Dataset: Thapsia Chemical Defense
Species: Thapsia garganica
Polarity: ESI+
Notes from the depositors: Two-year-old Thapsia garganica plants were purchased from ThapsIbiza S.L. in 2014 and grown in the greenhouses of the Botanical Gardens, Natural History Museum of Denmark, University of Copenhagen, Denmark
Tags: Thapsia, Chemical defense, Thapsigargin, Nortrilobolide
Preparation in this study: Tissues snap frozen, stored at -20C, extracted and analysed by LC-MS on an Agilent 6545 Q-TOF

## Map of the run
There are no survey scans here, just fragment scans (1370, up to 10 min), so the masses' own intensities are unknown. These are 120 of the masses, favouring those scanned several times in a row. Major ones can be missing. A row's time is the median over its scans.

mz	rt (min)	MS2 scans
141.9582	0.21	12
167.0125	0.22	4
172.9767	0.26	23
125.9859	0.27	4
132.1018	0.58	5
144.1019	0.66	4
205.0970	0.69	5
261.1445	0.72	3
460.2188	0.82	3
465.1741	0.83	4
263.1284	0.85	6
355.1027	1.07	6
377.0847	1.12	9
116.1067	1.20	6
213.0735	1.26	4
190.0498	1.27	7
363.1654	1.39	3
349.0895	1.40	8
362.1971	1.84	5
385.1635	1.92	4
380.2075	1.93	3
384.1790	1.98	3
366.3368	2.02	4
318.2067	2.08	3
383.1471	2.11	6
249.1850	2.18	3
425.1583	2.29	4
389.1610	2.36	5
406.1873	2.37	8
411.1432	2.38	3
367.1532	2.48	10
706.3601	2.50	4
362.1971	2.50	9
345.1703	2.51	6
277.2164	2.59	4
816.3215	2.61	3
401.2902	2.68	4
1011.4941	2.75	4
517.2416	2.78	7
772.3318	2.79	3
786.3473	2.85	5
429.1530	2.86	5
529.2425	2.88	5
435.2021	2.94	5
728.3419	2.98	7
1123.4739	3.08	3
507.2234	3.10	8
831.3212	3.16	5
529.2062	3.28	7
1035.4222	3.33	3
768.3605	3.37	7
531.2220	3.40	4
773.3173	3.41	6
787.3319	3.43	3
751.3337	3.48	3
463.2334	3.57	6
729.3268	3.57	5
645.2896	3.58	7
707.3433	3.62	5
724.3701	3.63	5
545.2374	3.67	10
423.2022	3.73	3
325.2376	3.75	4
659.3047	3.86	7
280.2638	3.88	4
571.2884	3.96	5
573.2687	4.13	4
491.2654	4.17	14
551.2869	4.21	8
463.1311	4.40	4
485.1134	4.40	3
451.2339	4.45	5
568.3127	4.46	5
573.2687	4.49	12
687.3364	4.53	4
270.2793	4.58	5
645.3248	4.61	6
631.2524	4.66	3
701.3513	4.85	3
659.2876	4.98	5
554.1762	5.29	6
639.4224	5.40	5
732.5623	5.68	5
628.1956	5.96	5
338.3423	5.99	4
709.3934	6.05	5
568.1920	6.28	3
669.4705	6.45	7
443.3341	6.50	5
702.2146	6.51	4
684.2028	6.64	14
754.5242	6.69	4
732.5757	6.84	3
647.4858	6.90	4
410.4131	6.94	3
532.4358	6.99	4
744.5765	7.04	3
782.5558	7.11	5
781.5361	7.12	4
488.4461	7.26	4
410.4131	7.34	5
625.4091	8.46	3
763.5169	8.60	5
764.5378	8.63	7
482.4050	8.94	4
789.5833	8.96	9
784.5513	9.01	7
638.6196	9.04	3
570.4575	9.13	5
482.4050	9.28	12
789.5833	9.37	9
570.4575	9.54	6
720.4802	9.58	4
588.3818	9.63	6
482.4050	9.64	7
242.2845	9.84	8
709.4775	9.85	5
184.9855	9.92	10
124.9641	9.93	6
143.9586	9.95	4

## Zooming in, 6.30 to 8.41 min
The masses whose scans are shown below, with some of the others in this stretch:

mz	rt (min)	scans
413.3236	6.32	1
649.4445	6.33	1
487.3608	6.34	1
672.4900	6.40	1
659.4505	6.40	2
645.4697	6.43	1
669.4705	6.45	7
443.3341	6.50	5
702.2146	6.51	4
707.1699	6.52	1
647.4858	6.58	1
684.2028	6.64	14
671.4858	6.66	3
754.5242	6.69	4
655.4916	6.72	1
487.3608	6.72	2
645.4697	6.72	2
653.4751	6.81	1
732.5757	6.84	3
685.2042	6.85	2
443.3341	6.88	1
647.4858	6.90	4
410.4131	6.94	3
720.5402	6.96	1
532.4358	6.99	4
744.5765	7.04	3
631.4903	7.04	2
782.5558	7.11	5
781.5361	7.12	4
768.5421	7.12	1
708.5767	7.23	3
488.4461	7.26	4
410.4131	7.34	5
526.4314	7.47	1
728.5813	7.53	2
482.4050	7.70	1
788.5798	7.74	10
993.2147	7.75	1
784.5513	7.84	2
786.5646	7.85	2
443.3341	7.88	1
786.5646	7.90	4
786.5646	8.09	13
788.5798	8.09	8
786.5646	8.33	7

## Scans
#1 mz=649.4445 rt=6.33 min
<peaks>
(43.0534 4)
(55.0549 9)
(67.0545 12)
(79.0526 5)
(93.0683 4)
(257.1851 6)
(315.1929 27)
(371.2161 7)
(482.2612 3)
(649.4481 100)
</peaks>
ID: By mass alone: 67.0545 C5H7+, 55.0549 C4H7+, 43.0534 C3H7+.

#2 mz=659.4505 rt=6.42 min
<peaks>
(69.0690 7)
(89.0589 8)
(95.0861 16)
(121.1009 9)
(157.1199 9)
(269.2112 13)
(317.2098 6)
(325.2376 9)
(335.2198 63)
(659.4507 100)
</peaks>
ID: By mass alone: 121.1009 C9H13+, 95.0861 C7H11+, 89.0589 C4H9O2+, 69.0690 C5H9+.

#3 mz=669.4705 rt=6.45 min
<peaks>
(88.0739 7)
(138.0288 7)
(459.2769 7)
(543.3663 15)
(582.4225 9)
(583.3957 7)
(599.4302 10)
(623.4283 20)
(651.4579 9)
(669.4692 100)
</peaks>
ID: Neutral losses: H2O to 651.4579, C2H6O to 623.4283. By mass alone: 138.0288 C5H4N3O2+.

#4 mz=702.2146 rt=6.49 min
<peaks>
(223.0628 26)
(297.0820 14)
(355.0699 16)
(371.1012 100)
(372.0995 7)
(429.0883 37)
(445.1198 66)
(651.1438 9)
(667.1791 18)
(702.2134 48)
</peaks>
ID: Likely siloxane background ion. A better scan would help confirm this. Confidence 0.93.

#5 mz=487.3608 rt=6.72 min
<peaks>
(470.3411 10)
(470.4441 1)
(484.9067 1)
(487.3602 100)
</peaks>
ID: Ion formula probably C25H52NaO7+. A better scan would help confirm this.

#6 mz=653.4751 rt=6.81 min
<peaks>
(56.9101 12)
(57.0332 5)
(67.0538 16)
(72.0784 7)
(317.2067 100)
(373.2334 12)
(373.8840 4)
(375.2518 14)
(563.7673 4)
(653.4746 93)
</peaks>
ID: Ion formula probably C39H66NaO6+.
Assigned peaks: 653.4746 = C39H66NaO6+ precursor | 373.2334 = C21H34NaO4+ | 317.2067 = C18H30NaO3+ | 67.0538 = C5H7+ | 57.0332 = C3H5O+

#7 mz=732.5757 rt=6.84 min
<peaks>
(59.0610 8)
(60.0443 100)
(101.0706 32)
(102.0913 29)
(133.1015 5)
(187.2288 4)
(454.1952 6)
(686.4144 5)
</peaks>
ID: By mass alone: 133.1015 C10H13+, 101.0706 C4H9N2O+, 60.0443 C2H6NO+, 59.0610 C2H7N2+.

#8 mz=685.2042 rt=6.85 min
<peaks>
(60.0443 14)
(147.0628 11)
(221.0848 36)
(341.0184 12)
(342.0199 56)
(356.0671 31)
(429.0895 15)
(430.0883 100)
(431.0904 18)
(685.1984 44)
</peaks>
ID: Likely siloxane background ion. A better scan would help confirm this. Confidence 0.93.

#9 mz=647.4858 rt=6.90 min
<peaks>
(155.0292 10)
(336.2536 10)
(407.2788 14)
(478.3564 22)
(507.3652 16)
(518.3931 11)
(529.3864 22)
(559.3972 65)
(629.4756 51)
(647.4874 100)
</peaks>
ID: Ion C37H68NaO7+, likely [M+Na]+ of C37H68O7; structure open. This ion alone may not settle the call. Confidence 0.72.
Assigned peaks: 647.4874 = C37H68NaO7+ precursor | 629.4756 = C37H66NaO6+ (H2O lost) | 559.3972 = C32H56NaO6+ (C5H12O lost) | 529.3864 = C31H54NaO5+ | 407.2788 = C24H39O5+

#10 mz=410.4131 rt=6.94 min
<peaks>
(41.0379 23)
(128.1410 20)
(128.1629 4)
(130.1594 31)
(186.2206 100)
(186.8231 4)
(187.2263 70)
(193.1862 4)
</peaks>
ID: By mass alone: 130.1594 C8H20N+, 41.0379 C3H5+.

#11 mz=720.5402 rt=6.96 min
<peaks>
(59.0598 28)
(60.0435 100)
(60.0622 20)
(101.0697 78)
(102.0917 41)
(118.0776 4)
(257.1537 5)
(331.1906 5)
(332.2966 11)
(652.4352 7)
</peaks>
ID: By mass alone: 102.0917 C5H12NO+, 101.0697 C4H9N2O+, 60.0435 C2H6NO+, 59.0598 C2H7N2+.

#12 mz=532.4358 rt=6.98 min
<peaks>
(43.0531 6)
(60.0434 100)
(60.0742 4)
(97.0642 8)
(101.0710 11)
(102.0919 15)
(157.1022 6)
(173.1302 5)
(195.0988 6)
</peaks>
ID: By mass alone: 102.0919 C5H12NO+, 101.0710 C4H9N2O+, 60.0434 C2H6NO+, 43.0531 C3H7+.

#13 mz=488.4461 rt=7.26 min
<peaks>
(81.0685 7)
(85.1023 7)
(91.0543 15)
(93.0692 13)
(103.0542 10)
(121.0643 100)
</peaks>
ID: [M+H]+ of N-Tetracosanoyltyramine (C32H57NO2); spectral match. CCCCCCCCCCCCCCCCCCCCCCCC(=O)NCCc1ccc(O)cc1 The spectrum does not place double bonds or branches.
Assigned peaks: 121.0643 = C8H9O+ | 103.0542 = C8H7+ | 93.0692 = C7H9+ | 91.0543 = C7H7+

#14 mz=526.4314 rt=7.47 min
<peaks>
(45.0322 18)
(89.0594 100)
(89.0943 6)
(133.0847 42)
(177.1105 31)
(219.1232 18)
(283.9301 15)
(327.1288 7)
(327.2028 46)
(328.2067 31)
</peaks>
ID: Ion C27H60NO8+, likely [M+NH4]+ of C27H56O8; structure open. Confidence 0.93. Likely class: Organooxygen compounds.
Assigned peaks: 327.2028 = C14H31O8+ | 219.1232 = C10H19O5+ | 45.0322 = C2H5O+
Candidates for C27H56O8 [M+NH4]+, with the chance of each: CCCCCCCCCCCC(C)OCCOCCOCCOCCOCCOCCOCCO (in silico) 0.07 | CCCCCCCCCCCCCOCCOCCOCCOCCOCCOCCOCCO 0.07 | none of these 0.86

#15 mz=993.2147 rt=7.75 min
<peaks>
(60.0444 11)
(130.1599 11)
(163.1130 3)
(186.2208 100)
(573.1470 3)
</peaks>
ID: By mass alone: 130.1599 C8H20N+, 60.0444 C2H6NO+.

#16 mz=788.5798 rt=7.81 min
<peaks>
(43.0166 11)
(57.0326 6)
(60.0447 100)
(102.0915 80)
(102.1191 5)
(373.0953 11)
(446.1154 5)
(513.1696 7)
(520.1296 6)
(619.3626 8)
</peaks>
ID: By mass alone: 60.0447 C2H6NO+, 57.0326 C3H5O+, 43.0166 C2H3O+.

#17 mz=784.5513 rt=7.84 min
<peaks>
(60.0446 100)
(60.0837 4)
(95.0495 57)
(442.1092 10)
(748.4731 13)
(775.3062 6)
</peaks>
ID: By mass alone: 95.0495 C6H7O+, 60.0446 C2H6NO+.

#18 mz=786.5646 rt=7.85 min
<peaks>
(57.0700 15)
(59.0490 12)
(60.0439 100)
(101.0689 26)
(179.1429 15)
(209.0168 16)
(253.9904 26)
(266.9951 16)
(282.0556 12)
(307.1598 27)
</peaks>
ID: A weak lead: PS 37:1, C43H82NO10P, [M+H-H2O]+. A better scan would help confirm this. Confidence 0.70.
Assigned peaks: 179.1429 = C12H19O+ | 60.0439 = C2H6NO+ | 59.0490 = C3H7O+ | 57.0700 = C4H9+

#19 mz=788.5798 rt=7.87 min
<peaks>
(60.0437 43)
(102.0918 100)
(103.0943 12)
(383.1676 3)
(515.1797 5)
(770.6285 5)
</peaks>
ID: By mass alone: 102.0918 C5H12NO+, 60.0437 C2H6NO+.

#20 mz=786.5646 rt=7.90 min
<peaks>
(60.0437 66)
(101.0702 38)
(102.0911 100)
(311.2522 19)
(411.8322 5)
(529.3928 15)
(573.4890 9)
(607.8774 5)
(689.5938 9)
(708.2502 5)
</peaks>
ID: Likely the lipid PS 37:1 (C43H82NO10P, [M+H-H2O]+). A better scan would help confirm this. Confidence 0.76.
Assigned peaks: 102.0911 = C5H12NO+ | 60.0437 = C2H6NO+

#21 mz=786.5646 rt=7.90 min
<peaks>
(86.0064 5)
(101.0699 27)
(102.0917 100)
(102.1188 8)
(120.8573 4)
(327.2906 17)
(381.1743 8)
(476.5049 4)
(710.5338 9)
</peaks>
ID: A weak lead: PS O-37:3, C43H80NO9P, [M+H]+. A better scan would help confirm this. Confidence 0.62.
Assigned peaks: 710.5338 = C37H77NO9P+ (C6H4 lost) | 102.0917 = C5H12NO+

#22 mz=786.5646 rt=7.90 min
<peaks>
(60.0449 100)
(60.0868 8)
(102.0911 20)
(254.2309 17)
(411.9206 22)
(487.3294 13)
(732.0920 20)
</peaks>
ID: Likely the lipid PS 37:1 (C43H82NO10P, [M+H-H2O]+). A better scan would help confirm this. Confidence 0.76.
Assigned peaks: 102.0911 = C5H12NO+ | 60.0449 = C2H6NO+

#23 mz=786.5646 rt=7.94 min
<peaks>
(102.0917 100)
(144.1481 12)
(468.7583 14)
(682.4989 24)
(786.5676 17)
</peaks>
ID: A weak lead: PS O-37:3, C43H80NO9P, [M+H]+. A better scan would help confirm this. Confidence 0.69.
Assigned peaks: 786.5676 = C43H81NO9P+ precursor | 102.0917 = C5H12NO+

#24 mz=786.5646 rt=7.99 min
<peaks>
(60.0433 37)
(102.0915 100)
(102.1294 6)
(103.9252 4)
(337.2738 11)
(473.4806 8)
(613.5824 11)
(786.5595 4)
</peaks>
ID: A weak lead: PS O-37:3, C43H80NO9P, [M+H]+. A better scan would help confirm this. Confidence 0.70.
Assigned peaks: 786.5595 = C43H81NO9P+ precursor | 337.2738 = C21H37O3+ | 102.0915 = C5H12NO+ | 60.0433 = C2H6NO+

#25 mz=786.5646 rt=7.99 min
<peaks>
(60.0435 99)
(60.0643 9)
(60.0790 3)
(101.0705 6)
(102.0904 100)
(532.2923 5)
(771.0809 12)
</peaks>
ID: Likely the lipid PS 37:1 (C43H82NO10P, [M+H-H2O]+). A better scan would help confirm this. Confidence 0.74.
Assigned peaks: 102.0904 = C5H12NO+ | 60.0435 = C2H6NO+

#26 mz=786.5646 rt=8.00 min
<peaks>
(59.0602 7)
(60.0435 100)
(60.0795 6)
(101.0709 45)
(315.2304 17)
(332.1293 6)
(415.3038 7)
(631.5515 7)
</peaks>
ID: Likely the lipid PS 37:1 (C43H82NO10P, [M+H-H2O]+). A better scan would help confirm this. Confidence 0.74.
Assigned peaks: 415.3038 = C23H43O6+ | 315.2304 = C21H31O2+ | 60.0795 = C3H10N+ | 60.0435 = C2H6NO+

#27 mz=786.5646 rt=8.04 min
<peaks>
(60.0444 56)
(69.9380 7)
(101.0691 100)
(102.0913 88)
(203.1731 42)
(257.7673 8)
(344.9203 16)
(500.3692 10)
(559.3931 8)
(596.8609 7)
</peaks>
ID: Ion formula probably C43H81NO9P+. A better scan would help confirm this.

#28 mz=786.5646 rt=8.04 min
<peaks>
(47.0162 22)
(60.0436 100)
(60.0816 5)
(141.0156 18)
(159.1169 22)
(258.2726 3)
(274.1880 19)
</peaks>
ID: Likely the lipid PS 37:1 (C43H82NO10P, [M+H-H2O]+). A better scan would help confirm this. Confidence 0.71.
Assigned peaks: 159.1169 = C12H15+ | 60.0816 = C3H10N+ | 60.0436 = C2H6NO+

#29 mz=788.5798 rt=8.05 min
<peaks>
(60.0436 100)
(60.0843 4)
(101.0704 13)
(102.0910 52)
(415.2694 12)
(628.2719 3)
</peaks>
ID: By mass alone: 101.0704 C4H9N2O+, 60.0436 C2H6NO+.

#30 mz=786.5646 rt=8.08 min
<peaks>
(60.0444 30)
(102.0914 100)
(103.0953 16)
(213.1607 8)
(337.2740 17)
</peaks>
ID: A weak lead: PS O-37:3, C43H80NO9P, [M+H]+. A better scan would help confirm this. Confidence 0.58.
Assigned peaks: 337.2740 = C21H37O3+ | 102.0914 = C5H12NO+ | 60.0444 = C2H6NO+

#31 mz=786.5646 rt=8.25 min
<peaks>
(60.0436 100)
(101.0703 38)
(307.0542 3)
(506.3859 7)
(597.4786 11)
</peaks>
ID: Ion formula probably C43H81NO9P+. A better scan would help confirm this. Confidence 0.67.

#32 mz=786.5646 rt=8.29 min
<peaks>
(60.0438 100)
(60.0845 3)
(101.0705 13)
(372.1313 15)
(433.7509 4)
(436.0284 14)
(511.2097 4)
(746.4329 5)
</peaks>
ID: Ion formula probably C43H81NO9P+. A better scan would help confirm this. Confidence 0.70.
Assigned peaks: 372.1313 = C17H25O7P+•

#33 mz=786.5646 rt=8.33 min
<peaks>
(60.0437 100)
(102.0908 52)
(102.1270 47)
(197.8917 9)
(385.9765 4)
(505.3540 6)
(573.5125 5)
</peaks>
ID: Ion formula probably C43H81NO9P+. A better scan would help confirm this. Confidence 0.70.
Assigned peaks: 505.3540 = C30H49O6+

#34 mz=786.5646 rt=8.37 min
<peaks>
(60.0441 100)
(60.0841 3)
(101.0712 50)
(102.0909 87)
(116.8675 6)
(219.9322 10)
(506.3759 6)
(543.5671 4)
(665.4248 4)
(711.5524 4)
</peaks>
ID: Ion formula probably C43H81NO9P+. A better scan would help confirm this. Confidence 0.70.
Assigned peaks: 506.3759 = C30H53NO3P+

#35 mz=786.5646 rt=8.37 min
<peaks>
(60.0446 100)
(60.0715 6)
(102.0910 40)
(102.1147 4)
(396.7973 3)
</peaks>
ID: Ion formula probably C43H81NO9P+. A better scan would help confirm this. Confidence 0.76.

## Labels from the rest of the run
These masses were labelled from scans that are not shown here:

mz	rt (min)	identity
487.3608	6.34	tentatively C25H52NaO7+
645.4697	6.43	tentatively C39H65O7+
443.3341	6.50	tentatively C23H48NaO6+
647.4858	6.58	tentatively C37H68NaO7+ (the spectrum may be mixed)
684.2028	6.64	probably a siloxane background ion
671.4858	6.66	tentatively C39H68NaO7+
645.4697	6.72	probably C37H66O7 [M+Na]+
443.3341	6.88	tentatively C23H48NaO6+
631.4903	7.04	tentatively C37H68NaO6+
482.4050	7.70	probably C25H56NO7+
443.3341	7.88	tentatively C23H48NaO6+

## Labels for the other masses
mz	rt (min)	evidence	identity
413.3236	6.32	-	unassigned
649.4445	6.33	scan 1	unassigned
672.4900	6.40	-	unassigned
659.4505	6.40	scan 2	unassigned
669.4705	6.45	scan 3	unassigned
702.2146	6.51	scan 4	probably a siloxane background ion
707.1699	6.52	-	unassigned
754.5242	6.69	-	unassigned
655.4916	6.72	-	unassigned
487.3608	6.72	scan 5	tentatively C25H52NaO7+
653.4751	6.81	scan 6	tentatively C39H66NaO6+
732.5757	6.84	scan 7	unassigned
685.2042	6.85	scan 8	probably a siloxane background ion
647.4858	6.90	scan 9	probably C37H68O7 [M+Na]+
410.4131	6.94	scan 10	unassigned
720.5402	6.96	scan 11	unassigned
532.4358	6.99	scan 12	unassigned
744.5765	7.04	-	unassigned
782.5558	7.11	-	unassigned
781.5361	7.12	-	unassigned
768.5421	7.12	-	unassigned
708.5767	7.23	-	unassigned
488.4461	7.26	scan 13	putatively N-Tetracosanoyltyramine or an isomer, C32H57NO2 [M+H]+
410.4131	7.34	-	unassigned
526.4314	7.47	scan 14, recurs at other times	probably C27H56O8 [M+NH4]+ (perhaps background, or a peak's tail)
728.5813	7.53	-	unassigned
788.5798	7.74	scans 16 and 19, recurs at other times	unassigned (perhaps background, or a peak's tail)
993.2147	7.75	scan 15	unassigned
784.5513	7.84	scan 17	unassigned
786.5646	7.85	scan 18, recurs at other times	tentatively PS 37:1, C43H82NO10P [M+H-H2O]+ (perhaps background, or a peak's tail)
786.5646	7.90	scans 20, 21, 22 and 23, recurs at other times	likely PS 37:1, C43H82NO10P [M+H-H2O]+ (perhaps background, or a peak's tail)
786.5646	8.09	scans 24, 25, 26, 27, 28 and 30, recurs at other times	likely PS 37:1, C43H82NO10P [M+H-H2O]+ (perhaps background, or a peak's tail)
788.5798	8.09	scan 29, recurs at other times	unassigned (perhaps background, or a peak's tail)
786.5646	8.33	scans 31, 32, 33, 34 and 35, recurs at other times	tentatively C43H81NO9P+ (perhaps background, or a peak's tail)